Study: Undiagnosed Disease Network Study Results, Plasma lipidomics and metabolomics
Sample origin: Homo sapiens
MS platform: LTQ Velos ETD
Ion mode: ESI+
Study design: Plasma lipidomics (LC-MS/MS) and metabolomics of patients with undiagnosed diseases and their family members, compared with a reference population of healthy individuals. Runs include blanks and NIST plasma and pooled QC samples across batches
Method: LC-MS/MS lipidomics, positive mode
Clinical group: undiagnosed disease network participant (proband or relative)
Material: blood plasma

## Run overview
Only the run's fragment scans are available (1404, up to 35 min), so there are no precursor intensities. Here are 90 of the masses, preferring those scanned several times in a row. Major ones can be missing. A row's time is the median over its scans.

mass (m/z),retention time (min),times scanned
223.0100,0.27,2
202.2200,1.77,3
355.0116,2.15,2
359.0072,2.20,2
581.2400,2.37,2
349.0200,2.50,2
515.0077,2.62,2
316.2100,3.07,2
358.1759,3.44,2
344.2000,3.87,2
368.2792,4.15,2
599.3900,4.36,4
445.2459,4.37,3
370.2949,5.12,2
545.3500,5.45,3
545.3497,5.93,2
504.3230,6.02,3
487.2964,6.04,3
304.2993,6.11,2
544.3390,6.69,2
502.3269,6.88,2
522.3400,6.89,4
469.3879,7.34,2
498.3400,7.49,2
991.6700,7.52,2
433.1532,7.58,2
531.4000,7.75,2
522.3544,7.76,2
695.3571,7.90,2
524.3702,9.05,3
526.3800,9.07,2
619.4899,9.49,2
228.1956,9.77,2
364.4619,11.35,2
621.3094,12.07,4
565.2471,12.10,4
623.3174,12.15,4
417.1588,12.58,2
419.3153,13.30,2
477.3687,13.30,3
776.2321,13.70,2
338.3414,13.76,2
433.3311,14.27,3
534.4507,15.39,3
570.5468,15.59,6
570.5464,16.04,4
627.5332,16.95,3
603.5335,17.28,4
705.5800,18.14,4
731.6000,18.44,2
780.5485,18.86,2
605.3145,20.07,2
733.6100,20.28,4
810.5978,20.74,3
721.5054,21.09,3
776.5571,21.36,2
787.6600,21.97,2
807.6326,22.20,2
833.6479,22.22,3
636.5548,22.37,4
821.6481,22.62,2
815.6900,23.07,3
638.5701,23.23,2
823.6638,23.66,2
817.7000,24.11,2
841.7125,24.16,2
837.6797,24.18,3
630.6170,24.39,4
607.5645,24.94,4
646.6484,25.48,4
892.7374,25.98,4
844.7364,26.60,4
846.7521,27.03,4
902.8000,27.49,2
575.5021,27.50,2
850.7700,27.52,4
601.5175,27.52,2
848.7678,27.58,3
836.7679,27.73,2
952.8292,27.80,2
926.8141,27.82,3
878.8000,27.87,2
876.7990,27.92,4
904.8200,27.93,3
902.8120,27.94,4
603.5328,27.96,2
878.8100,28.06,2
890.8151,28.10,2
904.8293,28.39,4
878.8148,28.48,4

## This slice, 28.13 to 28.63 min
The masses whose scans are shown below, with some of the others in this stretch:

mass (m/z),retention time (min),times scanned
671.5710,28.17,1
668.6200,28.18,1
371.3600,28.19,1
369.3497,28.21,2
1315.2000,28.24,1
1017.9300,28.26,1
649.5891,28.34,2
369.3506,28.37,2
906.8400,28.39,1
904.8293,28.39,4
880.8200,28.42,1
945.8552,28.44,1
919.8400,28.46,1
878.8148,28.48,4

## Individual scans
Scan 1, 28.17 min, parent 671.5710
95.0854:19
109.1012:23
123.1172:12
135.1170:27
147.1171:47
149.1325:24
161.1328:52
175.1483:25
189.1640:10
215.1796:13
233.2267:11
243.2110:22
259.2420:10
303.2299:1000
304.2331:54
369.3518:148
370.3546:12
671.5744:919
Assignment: A weak lead: CE 18:2, C45H76O2, [M+Na]+. Estimated probability 0.58.
Annotated peaks:
147.1171 C11H15+
161.1328 C12H17+
303.2299 C18H32NaO2+
369.3518 C27H45+
671.5744 precursor

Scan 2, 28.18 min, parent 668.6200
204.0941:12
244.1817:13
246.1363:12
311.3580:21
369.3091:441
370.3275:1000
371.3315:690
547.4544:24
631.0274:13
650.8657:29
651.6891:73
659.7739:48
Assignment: Tentative composition C41H82NO5+. This scan alone may not settle the call. Much of the strong signal is not assigned to this ion.

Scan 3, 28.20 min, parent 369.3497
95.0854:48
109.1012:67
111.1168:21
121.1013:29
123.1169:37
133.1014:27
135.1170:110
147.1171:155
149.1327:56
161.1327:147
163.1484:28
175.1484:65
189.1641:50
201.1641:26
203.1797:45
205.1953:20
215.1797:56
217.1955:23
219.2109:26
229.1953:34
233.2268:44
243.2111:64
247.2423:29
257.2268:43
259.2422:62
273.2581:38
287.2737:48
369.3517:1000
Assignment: Ion formula C27H45+; adduct and structure open. Estimated probability 1.00. Likely class: Steroids and steroid derivatives.
Annotated peaks:
95.0854 C7H11+
109.1012 C8H13+
111.1168 C8H15+
121.1013 C9H13+
123.1169 C9H15+
133.1014 C10H13+
135.1170 C10H15+
147.1171 C11H15+
149.1327 C11H17+
161.1327 C12H17+
163.1484 C12H19+
175.1484 C13H19+
189.1641 C14H21+
201.1641 C15H21+
203.1797 C15H23+
205.1953 C15H25+
215.1797 C16H23+
217.1955 C16H25+
219.2109 C16H27+
229.1953 C17H25+
233.2268 C17H29+
243.2111 C18H27+
247.2423 C18H31+
257.2268 C19H29+
259.2422 C19H31+
273.2581 C20H33+ (C7H12 lost)
287.2737 C21H35+ (C6H10 lost)
369.3517 precursor

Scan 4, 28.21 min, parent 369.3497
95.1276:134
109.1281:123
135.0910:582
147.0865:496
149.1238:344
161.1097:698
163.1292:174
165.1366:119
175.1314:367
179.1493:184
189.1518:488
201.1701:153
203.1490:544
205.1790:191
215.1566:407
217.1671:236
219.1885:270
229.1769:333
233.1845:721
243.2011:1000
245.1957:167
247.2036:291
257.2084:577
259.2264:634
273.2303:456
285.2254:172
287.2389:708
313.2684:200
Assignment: Tentative composition C27H45+. This scan alone may not settle the call. Much of the strong signal is not assigned to this ion.

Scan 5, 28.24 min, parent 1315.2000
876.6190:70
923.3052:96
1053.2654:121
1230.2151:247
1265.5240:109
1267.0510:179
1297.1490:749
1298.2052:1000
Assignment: A weak lead: CE 18:2, C45H76O2, [2M+NH4]+. Another ion of the same compound would help confirm this. Estimated probability 0.52.
Annotated peaks:
1230.2151 C87H155NO+•
1298.2052 C90H155NO3+•

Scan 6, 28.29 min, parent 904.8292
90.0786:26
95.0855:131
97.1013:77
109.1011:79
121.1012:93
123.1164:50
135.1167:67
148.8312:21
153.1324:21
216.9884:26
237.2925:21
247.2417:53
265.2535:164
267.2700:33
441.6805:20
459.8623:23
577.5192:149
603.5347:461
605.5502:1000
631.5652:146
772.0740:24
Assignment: Level 3: TG 54:2 | C57H106O6 | [M+NH4]+.
Annotated peaks:
95.0855 C7H11+
97.1013 C7H13+
109.1011 C8H13+
121.1012 C9H13+
123.1164 C9H15+
135.1167 C10H15+
247.2417 C18H31+
265.2535 C18H33O+
577.5192 C37H69O4+
603.5347 C39H71O4+
605.5502 C39H73O4+
631.5652 C41H75O4+

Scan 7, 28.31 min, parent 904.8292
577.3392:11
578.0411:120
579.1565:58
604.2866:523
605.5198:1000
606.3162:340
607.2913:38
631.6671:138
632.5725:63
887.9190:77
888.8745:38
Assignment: Tentative composition C57H110NO6+.

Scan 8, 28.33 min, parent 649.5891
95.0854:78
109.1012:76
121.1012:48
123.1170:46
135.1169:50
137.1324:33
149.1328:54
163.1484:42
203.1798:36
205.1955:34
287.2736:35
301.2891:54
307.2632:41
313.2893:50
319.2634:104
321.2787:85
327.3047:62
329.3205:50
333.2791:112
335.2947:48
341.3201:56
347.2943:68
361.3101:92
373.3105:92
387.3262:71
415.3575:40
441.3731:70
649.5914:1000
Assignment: A weak lead: CE 18:2, C45H76O2, [M+H]+. Estimated probability 0.51.
Annotated peaks:
95.0854 C7H11+
109.1012 C8H13+
121.1012 C9H13+
123.1170 C9H15+
135.1169 C10H15+
137.1324 C10H17+
149.1328 C11H17+
163.1484 C12H19+
203.1798 C15H23+
205.1955 C15H25+
287.2736 C21H35+
301.2891 C22H37+
307.2632 C20H35O2+
313.2893 C23H37+
319.2634 C21H35O2+
321.2787 C21H37O2+
327.3047 C24H39+
329.3205 C24H41+
333.2791 C22H37O2+
335.2947 C22H39O2+
341.3201 C25H41+
347.2943 C23H39O2+
361.3101 C24H41O2+
373.3105 C25H41O2+
387.3262 C26H43O2+
415.3575 C28H47O2+
441.3731 C30H49O2+
649.5914 precursor

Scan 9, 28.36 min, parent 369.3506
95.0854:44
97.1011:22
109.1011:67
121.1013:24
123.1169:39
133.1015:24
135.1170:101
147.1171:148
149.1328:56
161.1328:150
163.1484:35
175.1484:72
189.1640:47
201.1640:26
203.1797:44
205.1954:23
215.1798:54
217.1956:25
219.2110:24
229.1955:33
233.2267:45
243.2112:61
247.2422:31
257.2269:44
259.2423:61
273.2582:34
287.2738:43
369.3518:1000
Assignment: Ion formula C27H45+; adduct and structure open. Estimated probability 1.00. Likely class: Steroids and steroid derivatives.
Annotated peaks:
95.0854 C7H11+
97.1011 C7H13+
109.1011 C8H13+
121.1013 C9H13+
123.1169 C9H15+
133.1015 C10H13+
135.1170 C10H15+
147.1171 C11H15+
149.1328 C11H17+
161.1328 C12H17+
163.1484 C12H19+
175.1484 C13H19+
189.1640 C14H21+
201.1640 C15H21+
203.1797 C15H23+
205.1954 C15H25+
215.1798 C16H23+
217.1956 C16H25+
219.2110 C16H27+
229.1955 C17H25+
233.2267 C17H29+
243.2112 C18H27+
247.2422 C18H31+
257.2269 C19H29+
259.2423 C19H31+
273.2582 C20H33+ (C7H12 lost)
287.2738 C21H35+ (C6H10 lost)
369.3518 precursor

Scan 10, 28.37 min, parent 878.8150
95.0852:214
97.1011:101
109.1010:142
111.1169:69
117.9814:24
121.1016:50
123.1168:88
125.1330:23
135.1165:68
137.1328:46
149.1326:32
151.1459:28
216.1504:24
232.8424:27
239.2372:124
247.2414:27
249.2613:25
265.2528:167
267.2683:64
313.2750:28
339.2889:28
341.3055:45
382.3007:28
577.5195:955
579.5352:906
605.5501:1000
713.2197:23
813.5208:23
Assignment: [M+NH4]+ of TG 52:1, C55H104O6 (rule-based lipid annotation).
Annotated peaks:
95.0852 C7H11+
97.1011 C7H13+
109.1010 C8H13+
111.1169 C8H15+
121.1016 C9H13+
123.1168 C9H15+
135.1165 C10H15+
137.1328 C10H17+
239.2372 C16H31O+
265.2528 C18H33O+
267.2683 C18H35O+
341.3055 C21H41O3+
577.5195 C37H69O4+
579.5352 C37H71O4+
605.5501 C39H73O4+

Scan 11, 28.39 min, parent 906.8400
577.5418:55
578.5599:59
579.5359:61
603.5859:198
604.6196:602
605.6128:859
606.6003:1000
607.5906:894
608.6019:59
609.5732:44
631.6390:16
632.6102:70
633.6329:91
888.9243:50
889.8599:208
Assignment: Tentative composition C57H110NO6+. What was isolated is the M+2 isotope of that ion.

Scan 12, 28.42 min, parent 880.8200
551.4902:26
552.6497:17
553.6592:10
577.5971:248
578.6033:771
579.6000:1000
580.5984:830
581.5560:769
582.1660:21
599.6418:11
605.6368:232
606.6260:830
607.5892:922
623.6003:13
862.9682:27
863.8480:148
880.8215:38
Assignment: Tentative composition C55H108NO6+. What was isolated is the M+2 isotope of that ion.

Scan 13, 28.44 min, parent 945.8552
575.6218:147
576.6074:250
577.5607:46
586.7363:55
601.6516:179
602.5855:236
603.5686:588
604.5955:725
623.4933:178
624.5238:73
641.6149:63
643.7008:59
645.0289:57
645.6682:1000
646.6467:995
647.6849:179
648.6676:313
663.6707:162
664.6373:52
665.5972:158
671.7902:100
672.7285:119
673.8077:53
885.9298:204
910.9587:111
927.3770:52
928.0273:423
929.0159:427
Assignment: Tentative composition C59H113N2O6+. Another ion of the same compound would help confirm this. Estimated probability 0.69.
Annotated peaks:
575.6218 C39H79N2+
576.6074 C39H78NO+
602.5855 C40H76NO2+
645.6682 C43H85N2O+
647.6849 C43H87N2O+
648.6676 C43H86NO2+
663.6707 C47H85N+•

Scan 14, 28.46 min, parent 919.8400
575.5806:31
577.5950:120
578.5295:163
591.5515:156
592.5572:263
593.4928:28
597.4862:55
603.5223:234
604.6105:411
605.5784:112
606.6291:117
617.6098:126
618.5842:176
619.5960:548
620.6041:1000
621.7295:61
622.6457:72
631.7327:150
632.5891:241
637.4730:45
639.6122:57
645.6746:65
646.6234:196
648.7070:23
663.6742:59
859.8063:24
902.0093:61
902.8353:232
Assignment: Tentative composition C57H111N2O6+. Another ion of the same compound would help confirm this.

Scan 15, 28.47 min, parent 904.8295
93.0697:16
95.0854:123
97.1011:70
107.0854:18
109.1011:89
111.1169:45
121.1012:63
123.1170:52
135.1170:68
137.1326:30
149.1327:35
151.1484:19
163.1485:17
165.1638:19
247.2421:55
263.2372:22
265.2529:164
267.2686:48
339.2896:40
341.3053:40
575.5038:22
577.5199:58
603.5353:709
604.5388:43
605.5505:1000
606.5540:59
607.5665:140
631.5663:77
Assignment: Level 3: TG 54:2 | C57H106O6 | [M+NH4]+.
Annotated peaks:
95.0854 C7H11+
97.1011 C7H13+
109.1011 C8H13+
111.1169 C8H15+
121.1012 C9H13+
123.1170 C9H15+
135.1170 C10H15+
247.2421 C18H31+
265.2529 C18H33O+
267.2686 C18H35O+
339.2896 C21H39O3+
341.3053 C21H41O3+
577.5199 C37H69O4+
603.5353 C39H71O4+
605.5505 C39H73O4+
607.5665 C39H75O4+
631.5663 C41H75O4+

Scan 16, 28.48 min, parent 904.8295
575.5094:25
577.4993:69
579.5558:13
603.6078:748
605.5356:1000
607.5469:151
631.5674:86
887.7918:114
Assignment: Ion formula C57H110NO6+; adduct and structure open. Estimated probability 0.92. Likely class: Glycerolipids.
Annotated peaks:
603.6078 C41H79O2+
605.5356 C38H71NO4+•
631.5674 C41H75O4+

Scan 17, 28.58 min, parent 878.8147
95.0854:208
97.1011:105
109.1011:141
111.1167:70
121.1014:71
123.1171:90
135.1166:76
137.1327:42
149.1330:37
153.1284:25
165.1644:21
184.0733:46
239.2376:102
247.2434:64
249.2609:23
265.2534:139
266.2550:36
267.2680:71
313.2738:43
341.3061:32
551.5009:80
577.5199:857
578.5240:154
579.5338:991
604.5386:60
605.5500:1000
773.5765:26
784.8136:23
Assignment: [M+NH4]+ of TG 52:1, C55H104O6 (rule-based lipid annotation).
Annotated peaks:
95.0854 C7H11+
97.1011 C7H13+
109.1011 C8H13+
111.1167 C8H15+
121.1014 C9H13+
123.1171 C9H15+
135.1166 C10H15+
137.1327 C10H17+
239.2376 C16H31O+
247.2434 C18H31+
265.2534 C18H33O+
267.2680 C18H35O+
313.2738 C19H37O3+
577.5199 C37H69O4+
579.5338 C37H71O4+
605.5500 C39H73O4+

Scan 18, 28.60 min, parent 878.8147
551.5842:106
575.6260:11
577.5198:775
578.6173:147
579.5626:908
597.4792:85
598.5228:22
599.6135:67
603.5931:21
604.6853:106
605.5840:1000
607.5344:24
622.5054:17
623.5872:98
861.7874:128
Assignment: Ion formula C55H108NO6+; adduct and structure open.

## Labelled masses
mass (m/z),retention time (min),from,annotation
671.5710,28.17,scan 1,"tentatively CE 18:2, C45H76O2 [M+Na]+"
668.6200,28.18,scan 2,tentatively C41H82NO5+ (the spectrum may be mixed)
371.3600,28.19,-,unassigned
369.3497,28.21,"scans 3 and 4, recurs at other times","C27H45+ (perhaps background, or a peak's tail)"
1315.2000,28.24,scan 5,"tentatively CE 18:2, C45H76O2 [2M+NH4]+"
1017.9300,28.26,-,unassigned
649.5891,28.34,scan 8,"tentatively CE 18:2, C45H76O2 [M+H]+"
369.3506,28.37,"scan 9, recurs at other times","C27H45+ (perhaps background, or a peak's tail)"
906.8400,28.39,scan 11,perhaps an isotope peak of C57H110NO6+
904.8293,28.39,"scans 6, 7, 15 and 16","TG 54:2, C57H106O6 [M+NH4]+"
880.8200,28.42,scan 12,perhaps an isotope peak of C55H108NO6+
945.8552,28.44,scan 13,tentatively C59H113N2O6+
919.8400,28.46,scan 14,tentatively C57H111N2O6+
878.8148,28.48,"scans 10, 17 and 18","TG 52:1, C55H104O6 [M+NH4]+"